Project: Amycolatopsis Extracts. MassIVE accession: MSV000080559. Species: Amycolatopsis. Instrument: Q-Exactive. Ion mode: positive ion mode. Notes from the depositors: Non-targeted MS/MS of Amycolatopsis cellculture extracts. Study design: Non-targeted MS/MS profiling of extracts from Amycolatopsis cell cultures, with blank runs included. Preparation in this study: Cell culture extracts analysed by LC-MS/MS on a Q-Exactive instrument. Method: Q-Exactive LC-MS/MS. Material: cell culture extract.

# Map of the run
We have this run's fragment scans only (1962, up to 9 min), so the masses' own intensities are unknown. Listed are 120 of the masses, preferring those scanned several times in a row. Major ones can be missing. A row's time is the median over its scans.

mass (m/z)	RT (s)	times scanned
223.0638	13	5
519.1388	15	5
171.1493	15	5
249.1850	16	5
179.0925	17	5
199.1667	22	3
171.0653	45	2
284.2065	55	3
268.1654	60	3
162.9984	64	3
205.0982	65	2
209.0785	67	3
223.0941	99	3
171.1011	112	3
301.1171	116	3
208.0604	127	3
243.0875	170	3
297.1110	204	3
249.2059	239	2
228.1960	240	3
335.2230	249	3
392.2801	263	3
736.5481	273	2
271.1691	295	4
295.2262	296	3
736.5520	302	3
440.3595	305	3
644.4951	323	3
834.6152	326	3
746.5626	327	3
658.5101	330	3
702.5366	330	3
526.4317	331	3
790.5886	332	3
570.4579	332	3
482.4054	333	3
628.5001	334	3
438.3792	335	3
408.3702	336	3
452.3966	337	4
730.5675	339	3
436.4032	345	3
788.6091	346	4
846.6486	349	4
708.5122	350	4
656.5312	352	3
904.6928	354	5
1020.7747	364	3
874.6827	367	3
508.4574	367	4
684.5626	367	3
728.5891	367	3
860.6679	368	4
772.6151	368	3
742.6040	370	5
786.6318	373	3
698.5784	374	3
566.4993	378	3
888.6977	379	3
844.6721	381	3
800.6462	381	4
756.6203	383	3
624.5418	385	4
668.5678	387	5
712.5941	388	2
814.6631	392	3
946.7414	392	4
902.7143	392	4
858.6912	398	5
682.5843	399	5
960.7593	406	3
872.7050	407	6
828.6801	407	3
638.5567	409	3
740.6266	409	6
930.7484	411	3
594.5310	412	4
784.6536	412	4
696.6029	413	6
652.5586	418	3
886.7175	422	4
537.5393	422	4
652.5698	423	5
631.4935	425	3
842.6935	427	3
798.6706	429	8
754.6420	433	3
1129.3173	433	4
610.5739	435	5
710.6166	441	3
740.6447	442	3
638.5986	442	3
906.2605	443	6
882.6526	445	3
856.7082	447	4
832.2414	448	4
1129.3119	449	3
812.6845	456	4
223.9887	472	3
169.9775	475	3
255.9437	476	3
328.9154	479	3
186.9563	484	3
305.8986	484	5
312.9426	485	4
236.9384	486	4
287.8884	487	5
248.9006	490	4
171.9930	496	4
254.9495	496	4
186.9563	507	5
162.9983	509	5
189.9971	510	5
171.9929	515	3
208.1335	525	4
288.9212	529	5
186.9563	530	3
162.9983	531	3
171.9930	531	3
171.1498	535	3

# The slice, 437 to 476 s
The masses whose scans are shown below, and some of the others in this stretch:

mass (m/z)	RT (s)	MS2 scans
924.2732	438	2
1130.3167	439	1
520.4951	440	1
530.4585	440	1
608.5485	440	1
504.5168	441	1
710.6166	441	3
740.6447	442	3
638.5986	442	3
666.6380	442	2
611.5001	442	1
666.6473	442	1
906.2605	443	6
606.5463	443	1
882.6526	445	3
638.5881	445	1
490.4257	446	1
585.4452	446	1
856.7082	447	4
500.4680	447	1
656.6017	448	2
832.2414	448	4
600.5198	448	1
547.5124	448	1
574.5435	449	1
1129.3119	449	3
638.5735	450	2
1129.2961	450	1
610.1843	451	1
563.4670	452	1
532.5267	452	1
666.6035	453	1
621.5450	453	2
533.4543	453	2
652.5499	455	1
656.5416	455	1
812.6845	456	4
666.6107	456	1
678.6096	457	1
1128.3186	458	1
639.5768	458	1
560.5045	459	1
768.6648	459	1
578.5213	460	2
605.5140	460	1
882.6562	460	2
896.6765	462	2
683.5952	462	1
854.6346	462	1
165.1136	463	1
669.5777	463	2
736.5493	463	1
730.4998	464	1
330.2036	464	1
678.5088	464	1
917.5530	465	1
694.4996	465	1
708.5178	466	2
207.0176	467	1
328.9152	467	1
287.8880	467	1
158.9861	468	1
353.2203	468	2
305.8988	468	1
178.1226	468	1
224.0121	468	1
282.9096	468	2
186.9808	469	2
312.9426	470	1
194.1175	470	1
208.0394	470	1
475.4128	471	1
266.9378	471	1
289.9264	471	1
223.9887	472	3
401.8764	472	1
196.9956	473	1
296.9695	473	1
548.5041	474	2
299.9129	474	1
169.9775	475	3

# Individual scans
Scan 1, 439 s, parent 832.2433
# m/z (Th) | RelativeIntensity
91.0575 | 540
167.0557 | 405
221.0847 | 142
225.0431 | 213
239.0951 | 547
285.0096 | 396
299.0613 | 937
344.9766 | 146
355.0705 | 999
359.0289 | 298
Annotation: Reads as siloxane background ion.

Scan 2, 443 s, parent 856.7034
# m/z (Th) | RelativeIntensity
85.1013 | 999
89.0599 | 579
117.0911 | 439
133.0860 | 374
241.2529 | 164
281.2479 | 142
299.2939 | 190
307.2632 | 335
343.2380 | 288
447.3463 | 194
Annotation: By mass alone: 89.0599 C4H9O2+, 85.1013 C6H13+. Commonly read as 89.0599 (polyethylene glycol unit), though other structures fit. No confident formula. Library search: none.

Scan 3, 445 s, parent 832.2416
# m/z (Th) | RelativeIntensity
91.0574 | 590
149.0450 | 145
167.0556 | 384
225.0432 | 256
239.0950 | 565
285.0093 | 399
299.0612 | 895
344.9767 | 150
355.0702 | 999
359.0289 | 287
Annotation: Reads as siloxane background ion.

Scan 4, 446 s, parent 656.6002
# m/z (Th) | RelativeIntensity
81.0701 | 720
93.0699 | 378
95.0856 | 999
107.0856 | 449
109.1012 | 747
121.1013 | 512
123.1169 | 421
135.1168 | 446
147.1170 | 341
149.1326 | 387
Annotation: C43H78NO3+; most likely C43H74O3 as [M+NH4]+. No structure assigned.
Annotated peaks: m/z 149.1326 C11H17+; m/z 147.1170 C11H15+; m/z 135.1168 C10H15+; m/z 123.1169 C9H15+; m/z 121.1013 C9H13+; m/z 109.1012 C8H13+; m/z 107.0856 C8H11+; m/z 95.0856 C7H11+; m/z 93.0699 C7H9+; m/z 81.0701 C6H9+

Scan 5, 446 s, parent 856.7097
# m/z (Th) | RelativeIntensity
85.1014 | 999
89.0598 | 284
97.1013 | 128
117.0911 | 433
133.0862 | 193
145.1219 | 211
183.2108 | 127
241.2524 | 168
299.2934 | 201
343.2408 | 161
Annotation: By mass alone: 97.1013 C7H13+, 89.0598 C4H9O2+, 85.1014 C6H13+. Commonly read as 89.0598 (polyethylene glycol unit), though other structures fit. No confident formula. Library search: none.

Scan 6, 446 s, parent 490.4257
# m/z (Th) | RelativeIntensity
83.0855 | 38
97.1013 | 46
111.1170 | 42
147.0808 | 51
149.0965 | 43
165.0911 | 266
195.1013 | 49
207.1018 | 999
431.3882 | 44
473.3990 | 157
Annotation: Formula C31H52O3, ion [M+NH4]+. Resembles alpha-TOCHOPHERYL ACETATE (CC(=O)Oc1c(C)c(C)c2c(c1C)CCC(C)(CCCC(C)CCCC(C)CCCC(C)C)O2) but not peak for peak; possibly an isomer. Chain isomers are possible.
Annotated peaks: m/z 431.3882 C29H51O2+ (loss of C2H5NO); m/z 207.1018 C12H15O3+; m/z 195.1013 C11H15O3+; m/z 165.0911 C10H13O2+; m/z 149.0965 C10H13O+; m/z 147.0808 C10H11O+; m/z 111.1170 C8H15+; m/z 97.1013 C7H13+; m/z 83.0855 C6H11+

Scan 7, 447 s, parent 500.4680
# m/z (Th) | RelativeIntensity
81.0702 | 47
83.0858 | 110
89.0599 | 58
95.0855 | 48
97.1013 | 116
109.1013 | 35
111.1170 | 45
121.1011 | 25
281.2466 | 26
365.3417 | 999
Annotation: Ion formula probably C30H62NO4+. Some main peaks are unassigned, so the spectrum may be mixed.

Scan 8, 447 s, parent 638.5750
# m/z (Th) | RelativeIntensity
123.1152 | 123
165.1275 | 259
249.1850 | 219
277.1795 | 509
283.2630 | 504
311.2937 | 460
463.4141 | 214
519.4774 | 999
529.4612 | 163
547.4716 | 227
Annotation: C39H76NO5+; most likely C39H72O5 as [M+NH4]+. No structure assigned. A better scan would help confirm this.
Annotated peaks: m/z 519.4774 C34H63O3+; m/z 463.4141 C30H55O3+; m/z 311.2937 C20H39O2+; m/z 283.2630 C18H35O2+; m/z 277.1795 C17H25O3+; m/z 249.1850 C16H25O2+; m/z 165.1275 C11H17O+

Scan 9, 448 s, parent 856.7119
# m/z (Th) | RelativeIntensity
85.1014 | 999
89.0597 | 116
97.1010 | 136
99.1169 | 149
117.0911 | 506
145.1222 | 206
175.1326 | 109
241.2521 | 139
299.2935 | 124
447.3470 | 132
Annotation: By mass alone: 99.1169 C7H15+, 97.1010 C7H13+, 89.0597 C4H9O2+, 85.1014 C6H13+. No confident formula. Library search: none.

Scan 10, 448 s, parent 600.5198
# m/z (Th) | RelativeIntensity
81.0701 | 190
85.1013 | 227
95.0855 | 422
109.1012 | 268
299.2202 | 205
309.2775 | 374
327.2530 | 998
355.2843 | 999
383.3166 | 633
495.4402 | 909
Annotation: Level 3: TG 32:0 | C35H66O6 | [M+NH4]+.
Annotated peaks: m/z 495.4402 C31H59O4+; m/z 383.3166 C23H43O4+; m/z 355.2843 C21H39O4+; m/z 327.2530 C19H35O4+; m/z 309.2775 C20H37O2+; m/z 299.2202 C17H31O4+; m/z 109.1012 C8H13+; m/z 95.0855 C7H11+; m/z 85.1013 C6H13+; m/z 81.0701 C6H9+

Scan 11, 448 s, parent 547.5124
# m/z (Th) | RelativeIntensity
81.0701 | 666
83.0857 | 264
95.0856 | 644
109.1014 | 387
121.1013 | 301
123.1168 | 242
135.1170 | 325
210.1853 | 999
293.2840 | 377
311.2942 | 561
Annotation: By mass alone: 135.1170 C10H15+, 123.1168 C9H15+, 121.1013 C9H13+, 109.1014 C8H13+, 95.0856 C7H11+, 83.0857 C6H11+, 81.0701 C6H9+. No confident formula. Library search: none.

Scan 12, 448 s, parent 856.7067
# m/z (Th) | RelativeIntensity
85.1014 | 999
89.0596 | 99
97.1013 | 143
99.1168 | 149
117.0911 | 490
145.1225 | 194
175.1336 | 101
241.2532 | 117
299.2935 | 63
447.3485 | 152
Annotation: By mass alone: 99.1168 C7H15+, 97.1013 C7H13+, 89.0596 C4H9O2+, 85.1014 C6H13+. No confident formula. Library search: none.

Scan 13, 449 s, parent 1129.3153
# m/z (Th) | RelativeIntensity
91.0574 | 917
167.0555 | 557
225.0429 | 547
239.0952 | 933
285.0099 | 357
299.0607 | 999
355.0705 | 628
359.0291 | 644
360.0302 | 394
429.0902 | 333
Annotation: Reads as siloxane background ion.

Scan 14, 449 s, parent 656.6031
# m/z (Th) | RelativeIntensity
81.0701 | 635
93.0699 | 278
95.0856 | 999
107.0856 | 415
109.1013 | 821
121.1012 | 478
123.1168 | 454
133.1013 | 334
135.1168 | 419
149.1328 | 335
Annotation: C43H78NO3+; most likely C43H74O3 as [M+NH4]+. No structure assigned.
Annotated peaks: m/z 149.1328 C11H17+; m/z 135.1168 C10H15+; m/z 133.1013 C10H13+; m/z 123.1168 C9H15+; m/z 121.1012 C9H13+; m/z 109.1013 C8H13+; m/z 107.0856 C8H11+; m/z 95.0856 C7H11+; m/z 93.0699 C7H9+; m/z 81.0701 C6H9+

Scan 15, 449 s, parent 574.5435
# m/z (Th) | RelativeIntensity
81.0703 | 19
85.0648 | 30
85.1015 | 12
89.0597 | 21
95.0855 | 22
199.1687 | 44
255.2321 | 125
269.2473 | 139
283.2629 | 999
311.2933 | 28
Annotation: C34H72NO5+; most likely C34H68O5 as [M+NH4]+. No structure assigned.
Ranked candidates for C34H68O5 [M+NH4]+: 2-[2-(2-tetradecoxyethoxy)ethoxy]ethyl tetradecanoate, CCCCCCCCCCCCCCOCCOCCOCCOC(=O)CCCCCCCCCCCCC: 0.22; 2-[2-(2-dodecoxyethoxy)ethoxy]ethyl hexadecanoate, CCCCCCCCCCCCCCCC(=O)OCCOCCOCCOCCCCCCCCCCCC: 0.13; CCCCCCCCCCCCCCCCCCCCCCCCCCCC(=O)OCCOCCOCCO (in silico): 0.09; not listed: 0.56
Annotated peaks: m/z 283.2629 C18H35O2+; m/z 269.2473 C17H33O2+; m/z 255.2321 C16H31O2+; m/z 199.1687 C12H23O2+

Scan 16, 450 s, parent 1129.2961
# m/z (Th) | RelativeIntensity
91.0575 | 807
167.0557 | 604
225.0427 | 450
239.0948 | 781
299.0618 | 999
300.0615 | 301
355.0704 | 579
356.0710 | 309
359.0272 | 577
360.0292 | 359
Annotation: Reads as siloxane background ion.

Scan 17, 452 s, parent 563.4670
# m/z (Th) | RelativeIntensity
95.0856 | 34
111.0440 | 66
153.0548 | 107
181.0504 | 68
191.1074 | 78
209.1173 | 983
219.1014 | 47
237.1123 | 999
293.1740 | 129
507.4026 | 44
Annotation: C35H63O5+; most likely C35H62O5 as [M+H]+. No structure assigned.
Annotated peaks: m/z 507.4026 C31H55O5+ (loss of C4H8); m/z 293.1740 C17H25O4+; m/z 237.1123 C13H17O4+; m/z 219.1014 C13H15O3+; m/z 209.1173 C12H17O3+; m/z 191.1074 C12H15O2+; m/z 181.0504 C9H9O4+; m/z 153.0548 C8H9O3+; m/z 111.0440 C6H7O2+

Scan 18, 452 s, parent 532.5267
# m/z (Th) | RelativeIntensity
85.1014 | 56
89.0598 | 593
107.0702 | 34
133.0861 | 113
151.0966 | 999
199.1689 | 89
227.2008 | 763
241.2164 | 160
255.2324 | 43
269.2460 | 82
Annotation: C32H70NO4+; most likely C32H66O4 as [M+NH4]+. No structure assigned.
Ranked candidates for C32H66O4 [M+NH4]+: 2-[2-(2-hexacosoxyethoxy)ethoxy]ethanol, CCCCCCCCCCCCCCCCCCCCCCCCCCOCCOCCOCCO: 0.51; 1-[2-[2-(2-tridecoxyethoxy)ethoxy]ethoxy]tridecane, CCCCCCCCCCCCCOCCOCCOCCOCCCCCCCCCCCCC: 0.06; not listed: 0.43
Annotated peaks: m/z 269.2460 C17H33O2+; m/z 255.2324 C16H31O2+; m/z 241.2164 C15H29O2+; m/z 227.2008 C14H27O2+; m/z 199.1689 C12H23O2+; m/z 151.0966 C6H15O4+; m/z 85.1014 C6H13+

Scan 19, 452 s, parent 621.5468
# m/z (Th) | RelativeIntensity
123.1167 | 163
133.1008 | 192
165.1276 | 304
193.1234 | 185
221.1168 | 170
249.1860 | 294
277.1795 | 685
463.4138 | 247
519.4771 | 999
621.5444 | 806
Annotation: Comes out with scan 8, and the two masses fit one molecule, C39H72O5, as [M+NH4]+ there and [M+H]+ here. The ion is then C39H73O5+.
Annotated peaks: m/z 621.5444 C39H73O5+ precursor; m/z 519.4771 C34H63O3+; m/z 463.4138 C30H55O3+; m/z 277.1795 C17H25O3+; m/z 249.1860 C16H25O2+; m/z 221.1168 C13H17O3+; m/z 193.1234 C12H17O2+; m/z 165.1276 C11H17O+; m/z 133.1008 C10H13+; m/z 123.1167 C9H15+

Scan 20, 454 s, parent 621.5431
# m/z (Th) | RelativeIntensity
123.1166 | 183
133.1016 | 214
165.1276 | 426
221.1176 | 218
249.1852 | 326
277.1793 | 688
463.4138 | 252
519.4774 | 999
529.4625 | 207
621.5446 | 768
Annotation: Appears at about the same time as scan 8, and the two masses fit one molecule, C39H72O5, as [M+NH4]+ there and [M+H]+ here. Without that clue: By mass alone: 133.1016 C10H13+, 123.1166 C9H15+. Tentative formulas, best first: C39H73O5+, score 0.46. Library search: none.

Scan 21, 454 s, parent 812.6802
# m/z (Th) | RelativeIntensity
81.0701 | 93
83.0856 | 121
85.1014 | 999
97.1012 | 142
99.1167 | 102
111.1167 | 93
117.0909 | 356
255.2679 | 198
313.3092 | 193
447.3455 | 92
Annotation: Ion formula probably C44H94NO11+.
Ranked candidates for C44H90O11 [M+NH4]+: CCCCCCCCCCCCCCOCC(C)OCC(C)OCC(C)OCC(C)OCC(C)OCC(C)OCC(C)OCC(C)OCC(C)OCC(C)O (in silico): 0.15; not listed: 0.85
Annotated peaks: m/z 313.3092 C20H41O2+; m/z 255.2679 C17H35O+; m/z 117.0909 C6H13O2+; m/z 111.1167 C8H15+; m/z 99.1167 C7H15+; m/z 97.1012 C7H13+; m/z 85.1014 C6H13+; m/z 83.0856 C6H11+; m/z 81.0701 C6H9+

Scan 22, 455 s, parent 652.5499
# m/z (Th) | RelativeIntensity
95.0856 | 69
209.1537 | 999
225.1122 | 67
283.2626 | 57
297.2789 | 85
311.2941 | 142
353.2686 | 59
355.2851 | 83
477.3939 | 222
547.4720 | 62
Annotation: Level 3: TG 36:2 | C39H70O6 | [M+NH4]+.
Annotated peaks: m/z 547.4720 C35H63O4+; m/z 477.3939 C30H53O4+; m/z 355.2851 C21H39O4+; m/z 353.2686 C21H37O4+; m/z 311.2941 C20H39O2+; m/z 297.2789 C19H37O2+; m/z 283.2626 C18H35O2+; m/z 225.1122 C12H17O4+; m/z 209.1537 C13H21O2+; m/z 95.0856 C7H11+

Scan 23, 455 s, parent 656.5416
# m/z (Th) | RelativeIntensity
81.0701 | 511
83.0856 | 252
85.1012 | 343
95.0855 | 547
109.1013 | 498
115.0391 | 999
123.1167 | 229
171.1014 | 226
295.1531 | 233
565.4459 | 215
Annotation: By mass alone: 123.1167 C9H15+, 115.0391 C5H7O3+, 109.1013 C8H13+, 95.0855 C7H11+, 85.1012 C6H13+, 83.0856 C6H11+, 81.0701 C6H9+. No confident formula. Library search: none.

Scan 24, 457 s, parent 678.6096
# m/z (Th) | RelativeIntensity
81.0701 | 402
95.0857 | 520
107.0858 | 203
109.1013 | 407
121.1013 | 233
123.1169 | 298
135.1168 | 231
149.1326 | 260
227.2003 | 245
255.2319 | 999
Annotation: By mass alone: 149.1326 C11H17+, 135.1168 C10H15+, 123.1169 C9H15+, 121.1013 C9H13+, 109.1013 C8H13+, 107.0858 C8H11+, 95.0857 C7H11+, 81.0701 C6H9+. No confident formula. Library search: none.

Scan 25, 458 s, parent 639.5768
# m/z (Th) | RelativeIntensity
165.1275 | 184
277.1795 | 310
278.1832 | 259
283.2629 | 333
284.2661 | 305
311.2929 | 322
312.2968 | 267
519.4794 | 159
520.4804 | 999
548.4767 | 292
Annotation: Ion formula probably C39H76NO5+. The selected precursor is its M+1 isotope peak.

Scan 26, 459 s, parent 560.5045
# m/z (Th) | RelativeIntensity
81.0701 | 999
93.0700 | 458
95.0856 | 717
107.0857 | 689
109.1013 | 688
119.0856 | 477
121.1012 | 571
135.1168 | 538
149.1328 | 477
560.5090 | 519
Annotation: Tentative formulas, best first: C36H66NO3+, score 0.74. Under C36H66NO3+: peaks explained: 149.1328 C11H17+, 135.1168 C10H15+, 121.1012 C9H13+, 119.0856 C9H11+, 109.1013 C8H13+, 107.0857 C8H11+, 95.0856 C7H11+, 93.0700 C7H9+, 81.0701 C6H9+. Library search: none.

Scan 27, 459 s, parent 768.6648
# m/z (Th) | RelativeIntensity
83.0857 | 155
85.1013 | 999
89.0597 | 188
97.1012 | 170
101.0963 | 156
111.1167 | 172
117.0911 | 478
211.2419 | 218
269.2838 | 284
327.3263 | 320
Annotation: By mass alone: 111.1167 C8H15+, 97.1012 C7H13+, 89.0597 C4H9O2+, 85.1013 C6H13+, 83.0857 C6H11+. Commonly read as 89.0597 (polyethylene glycol unit), though other structures fit. No confident formula. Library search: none.

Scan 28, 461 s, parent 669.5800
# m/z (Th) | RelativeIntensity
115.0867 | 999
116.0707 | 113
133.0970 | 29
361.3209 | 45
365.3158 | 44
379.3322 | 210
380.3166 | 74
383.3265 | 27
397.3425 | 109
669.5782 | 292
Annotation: C39H77N2O6+; most likely C39H76N2O6 as [M+H]+. No structure assigned.
Ranked candidates for C39H76N2O6 [M+H]+: CCCCCCCCCCCCCCCC(CC(=O)NC(CCCN)C(=O)O)OC(=O)CC(O)CCCCCCCCCCCCC (in silico): 0.06; CC(C)CCCCCCCCCCCC(O)CC(=O)OC(CCCCCCCCCCCC(C)C)CC(=O)NC(CCCN)C(=O)O (in silico): 0.04; not listed: 0.90
Annotated peaks: m/z 669.5782 C39H77N2O6+ precursor; m/z 397.3425 C23H45N2O3+; m/z 380.3166 C23H42NO3+; m/z 379.3322 C23H43N2O2+; m/z 365.3158 C22H41N2O2+; m/z 361.3209 C23H41N2O+; m/z 116.0707 C5H10NO2+; m/z 115.0867 C5H11N2O+

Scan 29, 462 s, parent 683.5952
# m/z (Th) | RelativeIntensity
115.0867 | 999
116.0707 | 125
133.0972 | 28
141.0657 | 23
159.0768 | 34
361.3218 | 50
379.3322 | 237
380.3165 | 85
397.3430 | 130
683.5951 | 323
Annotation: C40H79N2O6+; most likely C40H78N2O6 as [M+H]+. No structure assigned. Class: Carboxylic acids and derivatives.
Annotated peaks: m/z 683.5951 C40H79N2O6+ precursor; m/z 397.3430 C23H45N2O3+; m/z 380.3165 C23H42NO3+; m/z 379.3322 C23H43N2O2+; m/z 361.3218 C23H41N2O+; m/z 116.0707 C5H10NO2+; m/z 115.0867 C5H11N2O+

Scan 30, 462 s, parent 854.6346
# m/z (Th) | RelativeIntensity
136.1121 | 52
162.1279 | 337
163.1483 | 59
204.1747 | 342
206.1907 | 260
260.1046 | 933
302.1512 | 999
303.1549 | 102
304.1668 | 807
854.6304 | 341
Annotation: By mass alone: 163.1483 C12H19+, 162.1279 C11H16N+, 136.1121 C9H14N+. No confident formula. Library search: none.

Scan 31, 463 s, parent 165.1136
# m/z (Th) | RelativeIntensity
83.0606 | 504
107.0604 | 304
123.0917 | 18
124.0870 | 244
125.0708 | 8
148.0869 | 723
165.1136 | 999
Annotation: The ion is C8H13N4+.
Annotated peaks: m/z 165.1136 C8H13N4+ precursor; m/z 148.0869 C8H10N3+ (loss of NH3); m/z 124.0870 C6H10N3+ (loss of C2H3N); m/z 107.0604 C6H7N2+ (loss of C2H6N2); m/z 83.0606 C4H7N2+ (loss of C4H6N2)

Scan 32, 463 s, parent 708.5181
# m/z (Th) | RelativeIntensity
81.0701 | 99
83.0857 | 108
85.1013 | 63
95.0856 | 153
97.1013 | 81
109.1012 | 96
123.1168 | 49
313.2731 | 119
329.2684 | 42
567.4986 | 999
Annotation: The ion is C37H75NO9P+. Class: Glycerophospholipids.
Annotated peaks: m/z 567.4986 C35H67O5+; m/z 329.2684 C19H37O4+; m/z 313.2731 C19H37O3+; m/z 123.1168 C9H15+; m/z 109.1012 C8H13+; m/z 97.1013 C7H13+; m/z 95.0856 C7H11+; m/z 85.1013 C6H13+; m/z 83.0857 C6H11+; m/z 81.0701 C6H9+

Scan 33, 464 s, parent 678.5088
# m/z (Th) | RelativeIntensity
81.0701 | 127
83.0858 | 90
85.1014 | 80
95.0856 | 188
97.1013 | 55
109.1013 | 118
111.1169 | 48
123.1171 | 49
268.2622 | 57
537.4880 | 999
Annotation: phosphatidylethanolamine; PE 31:0; C36H72NO8P; [M+H]+.
Annotated peaks: m/z 537.4880 C34H65O4+; m/z 268.2622 C17H34NO+; m/z 123.1171 C9H15+; m/z 111.1169 C8H15+; m/z 109.1013 C8H13+; m/z 97.1013 C7H13+; m/z 95.0856 C7H11+; m/z 85.1014 C6H13+; m/z 83.0858 C6H11+; m/z 81.0701 C6H9+

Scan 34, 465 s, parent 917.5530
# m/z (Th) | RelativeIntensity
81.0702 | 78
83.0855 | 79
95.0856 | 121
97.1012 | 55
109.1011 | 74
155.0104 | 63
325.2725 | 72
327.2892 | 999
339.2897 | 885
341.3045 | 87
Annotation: Ion formula probably C44H87O15P2+.
Annotated peaks: m/z 341.3045 C21H41O3+; m/z 339.2897 C21H39O3+; m/z 327.2892 C20H39O3+; m/z 325.2725 C20H37O3+; m/z 155.0104 C3H8O5P+; m/z 109.1011 C8H13+; m/z 97.1012 C7H13+; m/z 95.0856 C7H11+; m/z 83.0855 C6H11+; m/z 81.0702 C6H9+

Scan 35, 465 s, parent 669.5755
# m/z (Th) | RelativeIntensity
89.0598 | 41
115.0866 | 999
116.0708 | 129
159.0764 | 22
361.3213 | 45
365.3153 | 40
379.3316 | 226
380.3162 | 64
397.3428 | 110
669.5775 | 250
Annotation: C39H77N2O6+; most likely C39H76N2O6 as [M+H]+. No structure assigned.
Ranked candidates for C39H76N2O6 [M+H]+: CCCCCCCCCCCCCCCC(CC(=O)NC(CCCN)C(=O)O)OC(=O)CC(O)CCCCCCCCCCCCC (in silico): 0.06; CC(C)CCCCCCCCCCCC(O)CC(=O)OC(CCCCCCCCCCCC(C)C)CC(=O)NC(CCCN)C(=O)O (in silico): 0.04; not listed: 0.90
Annotated peaks: m/z 669.5775 C39H77N2O6+ precursor; m/z 397.3428 C23H45N2O3+; m/z 380.3162 C23H42NO3+; m/z 379.3316 C23H43N2O2+; m/z 361.3213 C23H41N2O+; m/z 116.0708 C5H10NO2+; m/z 115.0866 C5H11N2O+

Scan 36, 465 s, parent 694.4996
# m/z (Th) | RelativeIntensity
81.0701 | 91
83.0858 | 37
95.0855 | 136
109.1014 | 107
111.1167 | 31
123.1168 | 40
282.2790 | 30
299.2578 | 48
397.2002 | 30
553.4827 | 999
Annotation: The ion is C36H73NO9P+.
Annotated peaks: m/z 553.4827 C34H65O5+; m/z 299.2578 C18H35O3+; m/z 123.1168 C9H15+; m/z 109.1014 C8H13+; m/z 95.0855 C7H11+; m/z 81.0701 C6H9+

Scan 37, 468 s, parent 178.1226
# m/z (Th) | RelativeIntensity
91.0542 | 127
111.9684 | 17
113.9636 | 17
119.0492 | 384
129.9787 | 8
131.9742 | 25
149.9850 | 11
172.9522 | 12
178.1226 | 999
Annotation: The ion is C11H16NO+.
Ranked candidates for C11H16NO [M]+: trimethyl(phenacyl)azanium, C[N+](C)(C)CC(=O)c1ccccc1: 0.31; not listed: 0.69
Annotated peaks: m/z 178.1226 C11H16NO+ precursor; m/z 119.0492 C8H7O+ (loss of C3H9N); m/z 91.0542 C7H7+ (loss of C4H9NO)

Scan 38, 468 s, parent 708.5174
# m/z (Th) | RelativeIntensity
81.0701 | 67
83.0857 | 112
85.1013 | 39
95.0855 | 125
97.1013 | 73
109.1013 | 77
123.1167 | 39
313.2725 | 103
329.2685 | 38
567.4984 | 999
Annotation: The ion is C37H75NO9P+.
Annotated peaks: m/z 567.4984 C35H67O5+; m/z 313.2725 C19H37O3+; m/z 109.1013 C8H13+; m/z 97.1013 C7H13+; m/z 95.0855 C7H11+; m/z 83.0857 C6H11+; m/z 81.0701 C6H9+

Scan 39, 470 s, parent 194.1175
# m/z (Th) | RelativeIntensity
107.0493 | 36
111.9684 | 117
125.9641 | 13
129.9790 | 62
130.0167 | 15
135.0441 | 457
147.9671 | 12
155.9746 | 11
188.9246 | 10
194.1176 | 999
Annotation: The ion is C11H16NO2+.
Ranked candidates for C11H16NO2 [M]+: (4-carboxyphenyl)methyl-trimethylazanium, C[N+](C)(C)Cc1ccc(C(=O)O)cc1: 0.37; not listed: 0.63
Annotated peaks: m/z 194.1176 C11H16NO2+ precursor; m/z 135.0441 C8H7O2+ (loss of C3H9N); m/z 107.0493 C7H7O+ (loss of C4H9NO)

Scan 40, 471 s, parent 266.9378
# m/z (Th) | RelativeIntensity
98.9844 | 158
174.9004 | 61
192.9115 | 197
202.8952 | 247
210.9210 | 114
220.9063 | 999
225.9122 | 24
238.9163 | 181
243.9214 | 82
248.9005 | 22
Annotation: Reads as inorganic or metal-containing ion.

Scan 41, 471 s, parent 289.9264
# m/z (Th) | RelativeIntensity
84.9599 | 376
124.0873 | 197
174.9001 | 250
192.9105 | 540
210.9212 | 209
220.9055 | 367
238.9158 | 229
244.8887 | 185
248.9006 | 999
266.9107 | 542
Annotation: Reads as inorganic or metal-containing ion.

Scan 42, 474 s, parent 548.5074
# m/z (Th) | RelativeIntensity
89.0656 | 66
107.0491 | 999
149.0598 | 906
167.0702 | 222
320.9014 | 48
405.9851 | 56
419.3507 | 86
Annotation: [M+NH4]+ of C35H62O3; probably Irganox 1076, CCCCCCCCCCCCCCCCCCOC(=O)CCc1cc(C(C)(C)C)c(O)c(C(C)(C)C)c1 or a near isomer.
Annotated peaks: m/z 419.3507 C27H47O3+; m/z 167.0702 C9H11O3+; m/z 149.0598 C9H9O2+; m/z 107.0491 C7H7O+

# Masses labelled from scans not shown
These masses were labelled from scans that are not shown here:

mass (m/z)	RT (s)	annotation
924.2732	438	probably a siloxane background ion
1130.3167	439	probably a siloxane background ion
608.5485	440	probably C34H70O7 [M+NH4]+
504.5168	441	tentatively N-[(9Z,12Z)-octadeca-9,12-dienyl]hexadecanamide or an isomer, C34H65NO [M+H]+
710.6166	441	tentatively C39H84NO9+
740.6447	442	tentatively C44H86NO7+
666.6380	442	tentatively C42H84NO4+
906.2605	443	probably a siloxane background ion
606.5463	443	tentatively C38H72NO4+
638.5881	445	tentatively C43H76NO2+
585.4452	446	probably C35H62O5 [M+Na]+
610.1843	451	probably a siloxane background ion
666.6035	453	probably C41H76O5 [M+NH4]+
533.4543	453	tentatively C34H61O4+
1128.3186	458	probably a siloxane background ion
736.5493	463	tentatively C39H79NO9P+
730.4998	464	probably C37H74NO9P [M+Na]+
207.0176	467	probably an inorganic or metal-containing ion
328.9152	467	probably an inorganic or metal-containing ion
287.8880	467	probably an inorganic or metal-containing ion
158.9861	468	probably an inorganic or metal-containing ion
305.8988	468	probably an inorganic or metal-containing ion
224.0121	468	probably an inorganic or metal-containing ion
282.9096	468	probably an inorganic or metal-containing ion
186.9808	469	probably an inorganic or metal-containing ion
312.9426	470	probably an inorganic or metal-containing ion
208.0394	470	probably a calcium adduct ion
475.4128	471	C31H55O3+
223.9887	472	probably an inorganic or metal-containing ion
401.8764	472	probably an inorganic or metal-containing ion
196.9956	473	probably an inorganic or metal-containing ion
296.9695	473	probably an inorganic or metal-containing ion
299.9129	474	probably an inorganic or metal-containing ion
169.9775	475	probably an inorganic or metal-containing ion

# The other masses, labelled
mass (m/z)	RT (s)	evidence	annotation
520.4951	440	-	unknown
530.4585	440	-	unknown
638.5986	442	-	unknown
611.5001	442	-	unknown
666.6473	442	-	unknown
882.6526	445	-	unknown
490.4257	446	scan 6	tentatively alpha-TOCHOPHERYL ACETATE or an isomer, C31H52O3 [M+NH4]+
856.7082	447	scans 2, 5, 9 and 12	unknown
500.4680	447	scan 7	tentatively C30H62NO4+ (the spectrum may be mixed)
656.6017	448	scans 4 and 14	probably C43H74O3 [M+NH4]+
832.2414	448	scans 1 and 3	probably a siloxane background ion
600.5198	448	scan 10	TG 32:0, C35H66O6 [M+NH4]+
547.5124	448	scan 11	unknown
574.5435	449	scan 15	probably C34H68O5 [M+NH4]+
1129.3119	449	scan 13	probably a siloxane background ion
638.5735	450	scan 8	probably C39H72O5 [M+NH4]+
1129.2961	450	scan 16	probably a siloxane background ion
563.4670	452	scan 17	probably C35H62O5 [M+H]+
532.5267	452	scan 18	probably C32H66O4 [M+NH4]+
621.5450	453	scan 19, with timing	probably [M+H]+ of the molecule that gives 638.5735 (C39H72O5)
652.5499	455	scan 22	TG 36:2, C39H70O6 [M+NH4]+
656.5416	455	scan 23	unknown
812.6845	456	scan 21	tentatively C44H94NO11+
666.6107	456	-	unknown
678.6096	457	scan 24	unknown
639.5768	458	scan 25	perhaps an isotope peak of C39H76NO5+
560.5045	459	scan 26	unknown
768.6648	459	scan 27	unknown
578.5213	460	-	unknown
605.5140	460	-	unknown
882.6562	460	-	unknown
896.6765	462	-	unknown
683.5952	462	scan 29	probably C40H78N2O6 [M+H]+
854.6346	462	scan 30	unknown
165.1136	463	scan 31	C8H13N4+
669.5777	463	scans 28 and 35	probably C39H76N2O6 [M+H]+
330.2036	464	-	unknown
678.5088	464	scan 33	PE 31:0, C36H72NO8P [M+H]+
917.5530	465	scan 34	tentatively C44H87O15P2+
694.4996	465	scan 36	C36H73NO9P+
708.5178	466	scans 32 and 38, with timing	probably [M+H]+ of the molecule that gives 730.4998 (C37H74NO9P)
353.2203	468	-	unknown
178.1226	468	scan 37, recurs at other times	C11H16NO+ (perhaps background, or a peak's tail)
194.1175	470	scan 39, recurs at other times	C11H16NO2+ (perhaps background, or a peak's tail)
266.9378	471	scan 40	probably an inorganic or metal-containing ion
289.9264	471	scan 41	probably an inorganic or metal-containing ion
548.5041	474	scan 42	likely Irganox 1076 or an isomer, C35H62O3 [M+NH4]+, usually a lab contaminant

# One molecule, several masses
- At 450 s, 2 masses probably come from one molecule, C39H72O5: 638.5735 [M+NH4]+ and 621.5450 [M+H]+.
- At 464 s, 2 masses probably come from one molecule, C37H74NO9P: 730.4998 [M+Na]+ and 708.5178 [M+H]+.